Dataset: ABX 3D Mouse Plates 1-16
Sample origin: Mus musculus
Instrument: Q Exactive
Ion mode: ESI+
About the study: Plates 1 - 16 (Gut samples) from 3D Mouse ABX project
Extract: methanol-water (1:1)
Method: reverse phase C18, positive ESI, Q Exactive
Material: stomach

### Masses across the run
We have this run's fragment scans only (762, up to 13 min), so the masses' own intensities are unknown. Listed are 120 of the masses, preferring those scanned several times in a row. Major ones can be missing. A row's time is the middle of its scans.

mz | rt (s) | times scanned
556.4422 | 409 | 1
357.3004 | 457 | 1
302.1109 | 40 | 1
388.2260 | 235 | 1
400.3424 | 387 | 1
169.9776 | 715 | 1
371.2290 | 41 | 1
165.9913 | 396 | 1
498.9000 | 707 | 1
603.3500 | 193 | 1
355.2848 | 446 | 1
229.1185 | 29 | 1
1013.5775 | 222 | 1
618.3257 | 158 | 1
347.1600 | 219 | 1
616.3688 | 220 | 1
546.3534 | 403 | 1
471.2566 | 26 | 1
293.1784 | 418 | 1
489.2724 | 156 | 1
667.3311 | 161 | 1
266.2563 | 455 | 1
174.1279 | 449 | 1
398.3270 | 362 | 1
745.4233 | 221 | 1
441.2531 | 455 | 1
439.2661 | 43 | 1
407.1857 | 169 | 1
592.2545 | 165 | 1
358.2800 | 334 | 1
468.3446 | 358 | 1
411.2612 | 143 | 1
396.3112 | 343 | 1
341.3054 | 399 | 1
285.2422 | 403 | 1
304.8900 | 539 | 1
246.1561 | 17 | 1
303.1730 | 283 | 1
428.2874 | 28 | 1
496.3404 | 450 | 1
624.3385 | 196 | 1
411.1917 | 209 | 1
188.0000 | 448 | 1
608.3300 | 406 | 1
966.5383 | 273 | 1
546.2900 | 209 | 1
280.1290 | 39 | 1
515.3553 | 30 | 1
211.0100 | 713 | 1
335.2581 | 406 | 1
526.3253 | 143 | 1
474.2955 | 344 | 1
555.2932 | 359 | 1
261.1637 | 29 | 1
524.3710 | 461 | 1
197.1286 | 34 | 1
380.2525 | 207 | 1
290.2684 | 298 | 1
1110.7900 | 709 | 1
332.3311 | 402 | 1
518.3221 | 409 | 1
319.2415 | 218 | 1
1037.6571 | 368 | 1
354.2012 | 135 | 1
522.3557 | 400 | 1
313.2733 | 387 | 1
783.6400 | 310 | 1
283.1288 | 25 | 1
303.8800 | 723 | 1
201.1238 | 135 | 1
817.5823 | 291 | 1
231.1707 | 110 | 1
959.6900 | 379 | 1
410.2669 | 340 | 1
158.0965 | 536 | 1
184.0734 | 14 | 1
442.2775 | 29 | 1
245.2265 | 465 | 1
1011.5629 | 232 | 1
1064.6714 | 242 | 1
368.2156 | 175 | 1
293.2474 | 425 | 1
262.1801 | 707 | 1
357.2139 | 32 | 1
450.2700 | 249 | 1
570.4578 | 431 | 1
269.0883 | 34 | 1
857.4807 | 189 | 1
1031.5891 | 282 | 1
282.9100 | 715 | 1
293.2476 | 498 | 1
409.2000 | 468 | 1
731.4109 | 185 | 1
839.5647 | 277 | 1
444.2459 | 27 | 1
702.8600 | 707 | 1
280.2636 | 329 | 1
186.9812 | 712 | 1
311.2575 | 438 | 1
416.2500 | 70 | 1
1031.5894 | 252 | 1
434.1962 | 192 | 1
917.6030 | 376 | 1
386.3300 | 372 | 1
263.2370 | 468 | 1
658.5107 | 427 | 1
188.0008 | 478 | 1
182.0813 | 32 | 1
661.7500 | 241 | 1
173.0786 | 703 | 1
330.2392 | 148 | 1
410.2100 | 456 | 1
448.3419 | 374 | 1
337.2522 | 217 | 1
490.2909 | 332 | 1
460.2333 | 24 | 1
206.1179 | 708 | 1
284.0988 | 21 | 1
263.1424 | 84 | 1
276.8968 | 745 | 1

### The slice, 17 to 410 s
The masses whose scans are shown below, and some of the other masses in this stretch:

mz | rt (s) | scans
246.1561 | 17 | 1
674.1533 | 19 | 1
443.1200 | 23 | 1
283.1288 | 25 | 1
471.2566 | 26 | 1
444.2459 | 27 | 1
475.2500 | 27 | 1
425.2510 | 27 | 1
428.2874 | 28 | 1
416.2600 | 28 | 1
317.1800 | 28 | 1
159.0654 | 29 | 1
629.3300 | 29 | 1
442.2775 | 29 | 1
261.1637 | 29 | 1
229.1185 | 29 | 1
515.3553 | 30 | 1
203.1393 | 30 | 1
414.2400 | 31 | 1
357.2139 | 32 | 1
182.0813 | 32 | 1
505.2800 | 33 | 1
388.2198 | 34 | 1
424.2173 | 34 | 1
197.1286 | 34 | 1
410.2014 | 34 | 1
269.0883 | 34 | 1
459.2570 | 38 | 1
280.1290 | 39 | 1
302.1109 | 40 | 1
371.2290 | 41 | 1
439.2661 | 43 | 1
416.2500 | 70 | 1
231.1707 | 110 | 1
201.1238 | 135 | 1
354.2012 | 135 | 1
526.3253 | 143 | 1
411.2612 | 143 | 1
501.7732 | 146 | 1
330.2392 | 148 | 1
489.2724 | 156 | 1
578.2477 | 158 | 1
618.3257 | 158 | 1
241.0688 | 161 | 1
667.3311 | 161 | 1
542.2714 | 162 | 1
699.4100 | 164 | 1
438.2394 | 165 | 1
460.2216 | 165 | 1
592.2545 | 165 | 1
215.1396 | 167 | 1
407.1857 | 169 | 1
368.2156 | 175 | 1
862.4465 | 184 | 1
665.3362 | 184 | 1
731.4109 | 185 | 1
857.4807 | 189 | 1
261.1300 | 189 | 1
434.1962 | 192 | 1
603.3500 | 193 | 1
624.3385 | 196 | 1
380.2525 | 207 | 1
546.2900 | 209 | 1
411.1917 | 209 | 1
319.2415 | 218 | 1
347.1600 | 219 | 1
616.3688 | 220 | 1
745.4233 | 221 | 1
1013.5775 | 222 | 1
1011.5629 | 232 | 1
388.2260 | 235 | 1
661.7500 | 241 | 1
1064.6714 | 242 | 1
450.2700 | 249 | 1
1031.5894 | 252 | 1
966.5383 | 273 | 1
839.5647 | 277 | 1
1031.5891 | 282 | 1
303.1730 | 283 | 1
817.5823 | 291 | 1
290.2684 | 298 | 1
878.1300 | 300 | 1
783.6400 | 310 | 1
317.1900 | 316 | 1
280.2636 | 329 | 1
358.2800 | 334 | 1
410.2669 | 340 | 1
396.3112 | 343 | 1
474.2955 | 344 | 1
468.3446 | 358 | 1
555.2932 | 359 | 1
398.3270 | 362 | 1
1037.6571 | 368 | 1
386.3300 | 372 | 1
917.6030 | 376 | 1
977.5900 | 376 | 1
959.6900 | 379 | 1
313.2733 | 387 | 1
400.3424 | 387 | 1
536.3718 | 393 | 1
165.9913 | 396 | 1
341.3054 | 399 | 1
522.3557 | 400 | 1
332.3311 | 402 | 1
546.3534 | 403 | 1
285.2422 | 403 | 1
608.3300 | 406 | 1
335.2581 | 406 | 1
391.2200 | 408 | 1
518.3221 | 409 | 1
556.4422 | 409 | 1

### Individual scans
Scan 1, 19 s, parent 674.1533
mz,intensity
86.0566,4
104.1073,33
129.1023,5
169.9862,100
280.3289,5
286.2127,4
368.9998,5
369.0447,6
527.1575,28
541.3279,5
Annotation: Low-mass fragments fit 129.1023 C6H13N2O+, 104.1073 C5H14NO+. Possible markers: 104.1073 (choline).

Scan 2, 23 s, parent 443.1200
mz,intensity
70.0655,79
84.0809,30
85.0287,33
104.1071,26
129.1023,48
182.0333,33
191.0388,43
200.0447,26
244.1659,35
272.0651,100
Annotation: Low-mass fragments fit 129.1023 C6H13N2O+, 104.1071 C5H14NO+, 85.0287 C4H5O2+, 84.0809 C5H10N+, 70.0655 C4H8N+. Possible markers: 104.1071 (choline), 84.0809 (lysine or pipecolate immonium), 70.0655 (proline immonium).

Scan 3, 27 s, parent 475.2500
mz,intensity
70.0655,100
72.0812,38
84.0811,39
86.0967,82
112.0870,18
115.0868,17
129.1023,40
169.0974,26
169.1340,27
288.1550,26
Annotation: Ion C19H35N6O8+, likely [M+H]+ of C19H34N6O8; structure open. A better scan would help confirm this. (p = 0.88)

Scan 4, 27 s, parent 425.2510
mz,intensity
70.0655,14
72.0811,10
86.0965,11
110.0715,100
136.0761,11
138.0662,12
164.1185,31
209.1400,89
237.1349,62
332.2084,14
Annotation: Assigned ions: 332.2084 C17H26N5O2+, 237.1349 C11H17N4O2+, 209.1400 C10H17N4O+, 164.1185 C9H14N3+, 110.0715 C5H8N3+, 70.0655 C4H8N+. Ion C19H33N6O5+, likely [M+H]+ of C19H32N6O5; structure open. (p = 0.90). Likely class: Polypeptides.
Structure candidates for C19H32N6O5 [M+H]+, most likely first: CCC(C)C(NC(=O)C(NC(=O)C(N)Cc1cnc[nH]1)C(C)C)C(=O)NCC(=O)O (in silico): 0.12 | CC(C)CC(NC(=O)C(NC(=O)C(N)Cc1cnc[nH]1)C(C)C)C(=O)NCC(=O)O (in silico): 0.07 | not listed: 0.81

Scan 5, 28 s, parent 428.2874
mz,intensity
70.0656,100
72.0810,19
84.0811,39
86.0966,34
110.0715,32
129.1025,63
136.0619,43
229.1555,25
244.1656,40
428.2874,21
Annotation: Ion C20H38N5O5+, likely [M+H]+ of C20H37N5O5; structure open. A better scan would help confirm this. (p = 0.92)

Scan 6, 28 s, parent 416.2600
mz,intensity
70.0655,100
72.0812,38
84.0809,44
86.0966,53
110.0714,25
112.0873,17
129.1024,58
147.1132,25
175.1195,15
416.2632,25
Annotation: Assigned product ions: 147.1132 C6H15N2O2+, 129.1024 C6H13N2O+, 86.0966 C5H12N+, 84.0809 C5H10N+, 72.0812 C4H10N+, 70.0655 C4H8N+. [M+H]+ of C17H33N7O5; a weak lead is Ile-Gln-Arg, CCC(C)C(N)C(=O)NC(CCC(N)=O)C(=O)NC(CCCN=C(N)N)C(=O)O or something close to it. (p = 0.51) Likely class: Polypeptides.

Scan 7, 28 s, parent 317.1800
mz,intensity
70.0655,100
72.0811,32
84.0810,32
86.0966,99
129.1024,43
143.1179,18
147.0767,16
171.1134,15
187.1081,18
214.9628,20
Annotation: Low-mass fragments fit 129.1024 C6H13N2O+, 86.0966 C5H12N+, 84.0810 C5H10N+, 72.0811 C4H10N+, 70.0655 C4H8N+. Possible markers: 86.0966 (leucine or isoleucine immonium), 84.0810 (lysine or pipecolate immonium), 70.0655 (proline immonium).

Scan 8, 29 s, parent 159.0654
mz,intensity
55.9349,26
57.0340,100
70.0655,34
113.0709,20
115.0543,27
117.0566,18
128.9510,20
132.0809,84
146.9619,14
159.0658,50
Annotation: Low-mass fragments fit 113.0709 C5H9N2O+, 57.0340 C3H5O+.

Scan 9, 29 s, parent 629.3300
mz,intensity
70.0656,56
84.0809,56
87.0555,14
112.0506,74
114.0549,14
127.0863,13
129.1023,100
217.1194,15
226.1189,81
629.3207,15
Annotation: Low-mass fragments fit 129.1023 C6H13N2O+, 112.0506 C4H6N3O+, 87.0555 C3H7N2O+, 84.0809 C5H10N+, 70.0656 C4H8N+. Possible markers: 84.0809 (lysine or pipecolate immonium), 70.0656 (proline immonium). Ranked ion formulas (unconfirmed): C31H45N6O8+, score 0.09.

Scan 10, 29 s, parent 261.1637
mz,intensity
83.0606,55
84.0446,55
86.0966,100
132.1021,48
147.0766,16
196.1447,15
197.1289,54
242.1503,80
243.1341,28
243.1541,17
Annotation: Ion C11H22N3O4+, likely [M+H]+ of C11H21N3O4; structure open. The selected precursor is its M+1 isotope peak. (p = 0.76)

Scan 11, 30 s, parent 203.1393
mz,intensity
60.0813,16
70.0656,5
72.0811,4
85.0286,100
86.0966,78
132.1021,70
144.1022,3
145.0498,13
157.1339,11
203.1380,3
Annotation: Precursor loses CH2O2 to 157.1339. Peaks explained: 86.0966 C5H12N+, 85.0286 C4H5O2+. [M+H]+ of C9H18N2O3; a weak lead is Ala-Leu, CC(C)CC(NC(=O)C(C)N)C(=O)O or something close to it. (p = 0.63) Likely class: Carboxylic acids and derivatives.

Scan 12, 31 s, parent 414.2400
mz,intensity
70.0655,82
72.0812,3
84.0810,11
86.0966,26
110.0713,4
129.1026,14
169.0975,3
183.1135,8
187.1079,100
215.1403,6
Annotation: Low-mass fragments fit 129.1026 C6H13N2O+, 86.0966 C5H12N+, 84.0810 C5H10N+, 70.0655 C4H8N+. Possible markers: 86.0966 (leucine or isoleucine immonium), 70.0655 (proline immonium). Ranked ion formulas (unconfirmed): C23H32N3O4+, score 0.11.

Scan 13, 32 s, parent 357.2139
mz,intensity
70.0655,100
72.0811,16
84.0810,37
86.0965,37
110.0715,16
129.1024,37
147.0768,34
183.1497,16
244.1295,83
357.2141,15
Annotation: Ion C16H29N4O5+, likely [M+H]+ of C16H28N4O5; structure open. (p = 0.97).
Structure candidates for C16H28N4O5 [M+H]+, most likely first: Leu-Pro-Gln, CC(C)CC(N)C(=O)N1CCCC1C(=O)NC(CCC(N)=O)C(=O)O: 0.24 | Ile-Pro-Gln, CCC(C)C(N)C(=O)N1CCCC1C(=O)NC(CCC(N)=O)C(=O)O: 0.15 | not listed: 0.61

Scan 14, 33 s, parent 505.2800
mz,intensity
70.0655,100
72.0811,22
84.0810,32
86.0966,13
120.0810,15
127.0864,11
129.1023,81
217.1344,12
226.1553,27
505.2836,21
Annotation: Assigned ions: 226.1553 C11H20N3O2+, 129.1023 C6H13N2O+, 84.0810 C5H10N+, 70.0655 C4H8N+. Ion C24H37N6O6+, likely [M+H]+ of C24H36N6O6; structure open. (p = 0.89). Likely class: Polypeptides.
Structure candidates for C24H36N6O6 [M+H]+, most likely first: NCCCCC(NC(=O)C1CCCN1C(=O)CNC(=O)C(N)Cc1ccccc1)C(=O)NCC(=O)O (in silico): 0.16 | not listed: 0.84

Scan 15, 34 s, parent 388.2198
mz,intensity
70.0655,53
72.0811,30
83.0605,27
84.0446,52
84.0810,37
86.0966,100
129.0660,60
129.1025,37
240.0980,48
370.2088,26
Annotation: Precursor loses H2O to 370.2088. Best ion formula, uncertain: C16H30N5O6+. (p = 0.56)

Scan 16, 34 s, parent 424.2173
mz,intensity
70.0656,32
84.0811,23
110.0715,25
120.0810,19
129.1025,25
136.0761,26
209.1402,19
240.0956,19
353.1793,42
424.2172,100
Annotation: Ion C17H31N5NaO6+, likely [M+Na]+ of C17H31N5O6; structure open. (p = 0.92). Likely class: Polypeptides. A better scan would help confirm this.
Structure candidates for C17H31N5O6 [M+Na]+, most likely first: CCC(C)C(NC(=O)C(C)NC(=O)C(N)CCC(N)=O)C(=O)NC(C)C(=O)O (in silico): 0.12 | CC(C)CC(NC(=O)C(C)NC(=O)C(N)CCC(N)=O)C(=O)NC(C)C(=O)O (in silico): 0.04 | not listed: 0.84

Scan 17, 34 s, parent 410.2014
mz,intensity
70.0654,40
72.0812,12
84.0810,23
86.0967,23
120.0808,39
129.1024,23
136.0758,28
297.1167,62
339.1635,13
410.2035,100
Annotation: Ion C16H29N5NaO6+, likely [M+Na]+ of C16H29N5O6; structure open. A better scan would help confirm this. (p = 0.88)

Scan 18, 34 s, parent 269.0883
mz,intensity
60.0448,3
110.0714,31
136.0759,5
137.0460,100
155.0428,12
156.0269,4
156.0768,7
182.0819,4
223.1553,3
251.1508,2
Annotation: Precursor loses C5H8O4 to 137.0460. Fragment formulas: 137.0460 C5H5N4O+, 110.0714 C5H8N3+. [M+H]+ of C10H12N4O5, probably Inosine, O=c1nc[nH]c2c1ncn2C1OC(CO)C(O)C1O. (p = 0.77). Likely class: Purine nucleosides.
Structure candidates for C10H12N4O5 [M+H]+, most likely first: Inosine, O=c1nc[nH]c2c1ncn2C1OC(CO)C(O)C1O: 0.77 | Allopurinol riboside, OCC1OC(n2ncc3c(O)ncnc32)C(O)C1O: 0.04 | not listed: 0.19

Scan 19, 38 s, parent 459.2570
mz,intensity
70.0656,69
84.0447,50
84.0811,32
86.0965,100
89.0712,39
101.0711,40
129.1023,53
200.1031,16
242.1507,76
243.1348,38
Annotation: Assigned ions: 242.1507 C11H20N3O3+, 86.0965 C5H12N+, 70.0656 C4H8N+. Best ion formula, uncertain: C19H35N6O7+. (p = 0.89)

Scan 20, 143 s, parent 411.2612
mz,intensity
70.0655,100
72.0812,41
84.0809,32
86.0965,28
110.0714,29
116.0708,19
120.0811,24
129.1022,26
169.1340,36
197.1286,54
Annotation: Low-mass fragments fit 169.1340 C9H17N2O+, 110.0714 C5H8N3+, 84.0809 C5H10N+, 72.0812 C4H10N+, 70.0655 C4H8N+. Possible markers: 110.0714 (histidine immonium), 84.0809 (lysine or pipecolate immonium), 70.0655 (proline immonium).

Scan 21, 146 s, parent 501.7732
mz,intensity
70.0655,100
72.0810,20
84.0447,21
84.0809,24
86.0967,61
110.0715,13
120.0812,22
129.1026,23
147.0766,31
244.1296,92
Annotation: Low-mass fragments fit 147.0766 C5H11N2O3+, 129.1026 C6H13N2O+, 86.0967 C5H12N+, 84.0809 C5H10N+, 70.0655 C4H8N+. Possible markers: 86.0967 (leucine or isoleucine immonium), 84.0809 (lysine or pipecolate immonium), 70.0655 (proline immonium).

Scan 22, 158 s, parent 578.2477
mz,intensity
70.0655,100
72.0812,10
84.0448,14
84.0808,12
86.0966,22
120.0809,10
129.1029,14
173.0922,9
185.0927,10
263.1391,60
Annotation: Best ion formula, uncertain: C23H40N5O10S+. The call may need more than this one scan. (p = 0.71)

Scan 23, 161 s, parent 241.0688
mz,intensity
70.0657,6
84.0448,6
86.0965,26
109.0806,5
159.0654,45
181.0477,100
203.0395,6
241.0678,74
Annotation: Precursor loses C2H4O2 to 181.0477. Low-mass fragments fit 159.0654 C7H11O4+, 84.0448 C4H6NO+, 70.0657 C4H8N+.

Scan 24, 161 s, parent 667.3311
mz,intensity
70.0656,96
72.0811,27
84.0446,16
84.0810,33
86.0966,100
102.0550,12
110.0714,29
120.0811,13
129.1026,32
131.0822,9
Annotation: Low-mass fragments fit 129.1026 C6H13N2O+, 110.0714 C5H8N3+, 86.0966 C5H12N+, 84.0810 C5H10N+, 70.0656 C4H8N+. Possible markers: 110.0714 (histidine immonium), 86.0966 (leucine or isoleucine immonium), 84.0810 (lysine or pipecolate immonium).

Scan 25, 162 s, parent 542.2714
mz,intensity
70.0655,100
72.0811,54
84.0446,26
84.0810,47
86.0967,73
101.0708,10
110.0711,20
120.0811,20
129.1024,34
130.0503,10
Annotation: Fragments: 129.1024 C6H13N2O+, 86.0967 C5H12N+, 84.0810 C5H10N+, 84.0446 C4H6NO+, 72.0811 C4H10N+, 70.0655 C4H8N+. Ion C25H40N3O10+, likely [M+H]+ of C25H39N3O10; structure open. (p = 0.83). Likely class: Carboxylic acids and derivatives.
Structure candidates for C25H39N3O10 [M+H]+, most likely first: CCC(C)C(NC(=O)C(NCC(=O)C(O)C(O)C(O)CO)C(C)O)C(=O)NC(Cc1ccccc1)C(=O)O (in silico): 0.17 | not listed: 0.83

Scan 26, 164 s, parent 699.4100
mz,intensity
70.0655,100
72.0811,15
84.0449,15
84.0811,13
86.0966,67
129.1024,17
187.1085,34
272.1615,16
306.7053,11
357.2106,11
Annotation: Low-mass fragments fit 129.1024 C6H13N2O+, 86.0966 C5H12N+, 84.0449 C4H6NO+, 72.0811 C4H10N+, 70.0655 C4H8N+. Possible markers: 86.0966 (leucine or isoleucine immonium), 84.0449 (glutamate or glutamine fragment), 70.0655 (proline immonium).

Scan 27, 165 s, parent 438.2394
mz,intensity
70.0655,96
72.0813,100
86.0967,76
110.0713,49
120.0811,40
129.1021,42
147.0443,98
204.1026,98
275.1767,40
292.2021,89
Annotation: Peaks explained: 204.1026 C12H14NO2+, 72.0813 C4H10N+. Tentatively Dicoumaroyl Spermidine, O=C(C=Cc1ccc(O)cc1)NCCCCNCCCNC(=O)C=Cc1ccc(O)cc1 (C25H31N3O4, [M+H]+). (p = 0.66).
Structure candidates for C25H31N3O4 [M+H]+, most likely first: Dicoumaroyl Spermidine, O=C(C=Cc1ccc(O)cc1)NCCCCNCCCNC(=O)C=Cc1ccc(O)cc1: 0.66 | O=C1CC(c2ccc(O)cc2)NCCCN(C(=O)C=Cc2ccc(O)cc2)CCCCN1: 0.05 | NCCCNCCCCN(C(=O)C=Cc1ccc(O)cc1)C(=O)C=Cc1ccc(O)cc1: 0.03 | not listed: 0.26

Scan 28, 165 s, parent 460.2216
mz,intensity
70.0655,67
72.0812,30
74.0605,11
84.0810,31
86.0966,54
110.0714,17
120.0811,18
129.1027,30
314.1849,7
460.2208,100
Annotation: Elutes with scan 27, and together they fit one molecule, C25H31N3O4, as [M+H]+ there and [M+Na]+ here. So this ion is probably C25H31N3NaO4+.
Structure candidates for C25H31N3O4 [M+Na]+, most likely first: Dicoumaroyl Spermidine, O=C(C=Cc1ccc(O)cc1)NCCCCNCCCNC(=O)C=Cc1ccc(O)cc1: 0.14 | O=C1CC(c2ccc(O)cc2)NCCCN(C(=O)C=Cc2ccc(O)cc2)CCCCN1: 0.13 | Lunarine, O=C1CCC23C=CC(=O)NCCCCNCCCNC(=O)C=Cc4ccc(c2c4)OC3C1: 0.08 | not listed: 0.65

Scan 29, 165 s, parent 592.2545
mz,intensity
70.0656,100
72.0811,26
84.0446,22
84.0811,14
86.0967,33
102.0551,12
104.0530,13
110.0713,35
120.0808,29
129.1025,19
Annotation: Low-mass fragments fit 120.0808 C8H10N+, 110.0713 C5H8N3+, 86.0967 C5H12N+, 72.0811 C4H10N+, 70.0656 C4H8N+. Possible markers: 120.0808 (phenylalanine immonium), 110.0713 (histidine immonium), 86.0967 (leucine or isoleucine immonium).

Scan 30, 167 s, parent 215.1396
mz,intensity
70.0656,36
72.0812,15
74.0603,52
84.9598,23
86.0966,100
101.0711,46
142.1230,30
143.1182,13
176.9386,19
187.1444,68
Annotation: Precursor loses CO to 187.1444, C5H7NO3 to 86.0966. Fragment formulas: 187.1444 C9H19N2O2+, 86.0966 C5H12N+, 74.0603 C3H8NO+. Ion C10H19N2O3+, likely [M+H]+ of C10H18N2O3; structure open. (p = 0.75).
Structure candidates, most likely first: Thr-Ile, CCC(C)C(NC(=O)C(N)C(C)O)C(=O)O as [M+H-H2O]+: 0.13 | CC(C)CC1NC(=O)C(C(C)O)NC1=O as [M+H]+: 0.09 | 3-butan-2-yl-6-(1-hydroxyethyl)piperazine-2,5-dione, CCC(C)C1NC(=O)C(C(C)O)NC1=O as [M+H]+ (in silico): 0.07 | not listed: 0.71

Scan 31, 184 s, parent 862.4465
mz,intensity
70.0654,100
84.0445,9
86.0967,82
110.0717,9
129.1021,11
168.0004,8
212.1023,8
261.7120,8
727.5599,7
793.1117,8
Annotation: Low-mass fragments fit 110.0717 C5H8N3+, 86.0967 C5H12N+, 84.0445 C4H6NO+, 70.0654 C4H8N+. Possible markers: 86.0967 (leucine or isoleucine immonium), 70.0654 (proline immonium).

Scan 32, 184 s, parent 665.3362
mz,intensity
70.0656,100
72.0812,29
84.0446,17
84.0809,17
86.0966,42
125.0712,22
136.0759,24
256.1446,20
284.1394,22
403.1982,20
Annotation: Low-mass fragments fit 136.0759 C8H10NO+, 125.0712 C6H9N2O+, 86.0966 C5H12N+, 72.0812 C4H10N+, 70.0656 C4H8N+. Possible markers: 136.0759 (tyrosine immonium), 86.0966 (leucine or isoleucine immonium), 70.0656 (proline immonium).

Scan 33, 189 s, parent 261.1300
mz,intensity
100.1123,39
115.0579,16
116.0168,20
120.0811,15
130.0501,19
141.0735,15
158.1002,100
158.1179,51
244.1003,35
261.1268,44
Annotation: Unassigned.

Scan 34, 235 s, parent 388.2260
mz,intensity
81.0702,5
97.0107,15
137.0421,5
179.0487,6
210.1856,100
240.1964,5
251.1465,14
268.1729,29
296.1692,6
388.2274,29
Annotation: Ranked ion formulas (unconfirmed): C18H34N3O4S+, score 0.52. The first would be C18H33N3O4S as [M+H]+. Under C18H34N3O4S+: fragment formulas: 268.1729 C15H26NOS+, 251.1465 C15H23OS+, 210.1856 C13H24NO+, 97.0107 C5H5S+.

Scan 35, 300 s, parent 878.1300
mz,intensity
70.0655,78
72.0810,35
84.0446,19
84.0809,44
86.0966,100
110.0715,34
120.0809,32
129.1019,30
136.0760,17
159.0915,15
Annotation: Low-mass fragments fit 110.0715 C5H8N3+, 86.0966 C5H12N+, 84.0809 C5H10N+, 72.0810 C4H10N+, 70.0655 C4H8N+. Possible markers: 110.0715 (histidine immonium), 86.0966 (leucine or isoleucine immonium), 84.0809 (lysine or pipecolate immonium).

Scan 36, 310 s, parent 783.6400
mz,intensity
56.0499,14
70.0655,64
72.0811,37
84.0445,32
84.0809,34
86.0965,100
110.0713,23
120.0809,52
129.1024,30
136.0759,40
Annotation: Low-mass fragments fit 136.0759 C8H10NO+, 120.0809 C8H10N+, 86.0965 C5H12N+, 72.0811 C4H10N+, 70.0655 C4H8N+. Possible markers: 136.0759 (tyrosine immonium), 120.0809 (phenylalanine immonium), 86.0965 (leucine or isoleucine immonium).

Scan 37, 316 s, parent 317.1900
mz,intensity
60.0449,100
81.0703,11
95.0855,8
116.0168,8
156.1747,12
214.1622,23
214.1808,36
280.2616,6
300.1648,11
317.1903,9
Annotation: Precursor loses NH3 to 300.1648. Ranked ion formulas (unconfirmed): C15H29N2O3S+, score 0.84. The first would be C15H28N2O3S as [M+H]+. Under C15H29N2O3S+: fragments: 214.1808 C12H24NO2+, 214.1622 C12H24NS+, 60.0449 C2H6NO+.

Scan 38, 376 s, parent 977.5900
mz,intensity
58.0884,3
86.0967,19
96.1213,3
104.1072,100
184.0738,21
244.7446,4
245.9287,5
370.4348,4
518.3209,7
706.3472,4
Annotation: Low-mass fragments fit 104.1072 C5H14NO+, 86.0967 C5H12N+. Possible markers: 104.1072 (choline).

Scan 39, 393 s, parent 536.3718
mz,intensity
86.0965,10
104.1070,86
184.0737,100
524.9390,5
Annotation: Fragment formulas: 184.0737 C5H15NO4P+, 104.1070 C5H14NO+, 86.0965 C5H12N+. Probably LPC 19:1, C27H54NO7P, as [M+H]+. (p = 0.80)

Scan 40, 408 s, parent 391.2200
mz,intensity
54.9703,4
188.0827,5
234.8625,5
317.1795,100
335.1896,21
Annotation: Best ion formula, uncertain: C19H32N2NaO5+. Some main peaks are unassigned, so the spectrum may be mixed.

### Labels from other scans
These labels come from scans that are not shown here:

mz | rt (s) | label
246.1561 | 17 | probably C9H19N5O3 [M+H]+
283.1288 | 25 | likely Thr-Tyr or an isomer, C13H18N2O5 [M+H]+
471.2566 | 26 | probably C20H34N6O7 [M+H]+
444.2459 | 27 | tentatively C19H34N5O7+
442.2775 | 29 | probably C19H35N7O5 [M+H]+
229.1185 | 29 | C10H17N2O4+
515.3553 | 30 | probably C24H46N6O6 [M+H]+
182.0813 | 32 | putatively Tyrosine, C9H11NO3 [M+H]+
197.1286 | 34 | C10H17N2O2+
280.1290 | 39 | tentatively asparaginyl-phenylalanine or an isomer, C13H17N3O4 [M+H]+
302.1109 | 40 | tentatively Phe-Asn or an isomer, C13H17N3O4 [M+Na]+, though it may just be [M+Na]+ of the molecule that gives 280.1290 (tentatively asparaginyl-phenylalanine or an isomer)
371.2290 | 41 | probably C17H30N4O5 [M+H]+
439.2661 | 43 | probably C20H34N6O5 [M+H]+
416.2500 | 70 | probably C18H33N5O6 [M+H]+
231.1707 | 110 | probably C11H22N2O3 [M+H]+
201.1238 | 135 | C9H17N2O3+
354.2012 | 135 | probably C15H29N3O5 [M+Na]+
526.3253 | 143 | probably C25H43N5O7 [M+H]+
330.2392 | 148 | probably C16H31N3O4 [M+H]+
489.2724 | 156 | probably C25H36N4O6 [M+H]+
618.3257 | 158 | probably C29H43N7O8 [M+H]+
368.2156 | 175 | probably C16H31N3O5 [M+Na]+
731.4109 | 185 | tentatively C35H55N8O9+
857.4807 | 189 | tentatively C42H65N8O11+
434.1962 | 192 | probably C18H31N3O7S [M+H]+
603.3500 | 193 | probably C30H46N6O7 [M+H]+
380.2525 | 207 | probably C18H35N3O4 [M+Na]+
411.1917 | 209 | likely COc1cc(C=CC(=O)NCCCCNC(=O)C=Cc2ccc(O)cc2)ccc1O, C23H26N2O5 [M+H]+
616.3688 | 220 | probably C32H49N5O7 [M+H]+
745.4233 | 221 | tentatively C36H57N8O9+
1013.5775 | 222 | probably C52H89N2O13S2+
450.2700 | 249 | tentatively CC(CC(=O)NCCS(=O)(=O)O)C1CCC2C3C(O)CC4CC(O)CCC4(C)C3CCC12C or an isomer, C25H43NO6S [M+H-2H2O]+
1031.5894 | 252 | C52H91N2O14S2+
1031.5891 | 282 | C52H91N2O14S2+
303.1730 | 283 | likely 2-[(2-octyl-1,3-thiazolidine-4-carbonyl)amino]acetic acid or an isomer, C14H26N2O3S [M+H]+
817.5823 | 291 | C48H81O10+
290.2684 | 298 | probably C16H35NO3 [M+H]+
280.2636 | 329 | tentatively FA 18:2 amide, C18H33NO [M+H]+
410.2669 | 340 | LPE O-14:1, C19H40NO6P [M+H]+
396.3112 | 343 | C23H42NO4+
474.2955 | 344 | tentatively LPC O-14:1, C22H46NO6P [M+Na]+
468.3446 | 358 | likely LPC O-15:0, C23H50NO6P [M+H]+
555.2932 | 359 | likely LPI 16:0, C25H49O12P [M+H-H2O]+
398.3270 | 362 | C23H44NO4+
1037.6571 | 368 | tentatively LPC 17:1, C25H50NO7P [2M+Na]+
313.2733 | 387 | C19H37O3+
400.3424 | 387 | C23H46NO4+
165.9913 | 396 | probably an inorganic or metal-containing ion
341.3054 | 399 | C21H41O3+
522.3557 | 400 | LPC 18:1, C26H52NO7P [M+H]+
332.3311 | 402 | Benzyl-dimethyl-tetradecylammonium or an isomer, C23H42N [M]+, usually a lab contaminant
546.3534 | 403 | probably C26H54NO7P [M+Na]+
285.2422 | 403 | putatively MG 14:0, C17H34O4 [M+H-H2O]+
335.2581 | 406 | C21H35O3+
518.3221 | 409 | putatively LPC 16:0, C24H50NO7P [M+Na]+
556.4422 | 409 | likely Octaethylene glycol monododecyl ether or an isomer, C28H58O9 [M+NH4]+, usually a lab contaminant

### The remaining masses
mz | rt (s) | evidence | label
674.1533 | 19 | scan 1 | unknown
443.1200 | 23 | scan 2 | unknown
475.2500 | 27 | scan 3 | probably C19H34N6O8 [M+H]+
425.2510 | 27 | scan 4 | probably C19H32N6O5 [M+H]+
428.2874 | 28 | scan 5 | probably C20H37N5O5 [M+H]+
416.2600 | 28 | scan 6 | tentatively Ile-Gln-Arg or an isomer, C17H33N7O5 [M+H]+
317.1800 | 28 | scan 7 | unknown
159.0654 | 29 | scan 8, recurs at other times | unknown (perhaps background, or a peak's tail)
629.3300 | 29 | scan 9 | unknown
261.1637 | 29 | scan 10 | perhaps an isotope peak of C11H22N3O4+
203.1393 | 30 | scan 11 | tentatively Ala-Leu or an isomer, C9H18N2O3 [M+H]+
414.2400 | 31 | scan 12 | unknown
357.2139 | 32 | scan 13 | probably C16H28N4O5 [M+H]+
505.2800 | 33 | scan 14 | probably C24H36N6O6 [M+H]+
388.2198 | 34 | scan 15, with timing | probably [M+H]+ of the molecule that gives 410.2014 (C16H29N5O6)
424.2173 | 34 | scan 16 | probably C17H31N5O6 [M+Na]+
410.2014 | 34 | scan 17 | probably C16H29N5O6 [M+Na]+
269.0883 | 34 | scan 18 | likely Inosine, C10H12N4O5 [M+H]+
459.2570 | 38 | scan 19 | tentatively C19H35N6O7+
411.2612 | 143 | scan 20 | unknown
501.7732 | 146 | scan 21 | unknown
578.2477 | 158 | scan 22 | tentatively C23H40N5O10S+
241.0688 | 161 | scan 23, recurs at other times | unknown (perhaps background, or a peak's tail)
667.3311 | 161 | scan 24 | unknown
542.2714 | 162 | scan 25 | probably C25H39N3O10 [M+H]+
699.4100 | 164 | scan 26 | unknown
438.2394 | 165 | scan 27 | tentatively Dicoumaroyl Spermidine, C25H31N3O4 [M+H]+
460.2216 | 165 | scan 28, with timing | probably [M+Na]+ of the molecule that gives 438.2394 (tentatively Dicoumaroyl Spermidine)
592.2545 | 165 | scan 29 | unknown
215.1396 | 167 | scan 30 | probably C10H18N2O3 [M+H]+
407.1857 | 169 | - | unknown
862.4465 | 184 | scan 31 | unknown
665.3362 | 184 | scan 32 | unknown
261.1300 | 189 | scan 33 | unknown
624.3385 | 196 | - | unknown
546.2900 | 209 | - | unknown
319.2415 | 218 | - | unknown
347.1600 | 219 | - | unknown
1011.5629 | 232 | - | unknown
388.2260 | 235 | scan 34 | unknown
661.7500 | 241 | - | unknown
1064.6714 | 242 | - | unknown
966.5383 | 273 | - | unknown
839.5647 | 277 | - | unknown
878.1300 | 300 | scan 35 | unknown
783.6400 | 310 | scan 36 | unknown
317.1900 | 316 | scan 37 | unknown
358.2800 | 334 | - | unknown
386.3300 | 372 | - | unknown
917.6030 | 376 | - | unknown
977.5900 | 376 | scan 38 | unknown
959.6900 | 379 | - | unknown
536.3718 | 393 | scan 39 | likely LPC 19:1, C27H54NO7P [M+H]+
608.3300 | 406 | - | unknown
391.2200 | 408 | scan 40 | tentatively C19H32N2NaO5+ (the spectrum may be mixed)

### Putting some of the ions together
- At 34 s, 2 masses probably come from one molecule, C16H29N5O6: 410.2014 [M+Na]+ and 388.2198 [M+H]+.
- At 165 s, 2 masses probably come from one molecule, tentatively Dicoumaroyl Spermidine (C25H31N3O4): 438.2394 [M+H]+ and 460.2216 [M+Na]+.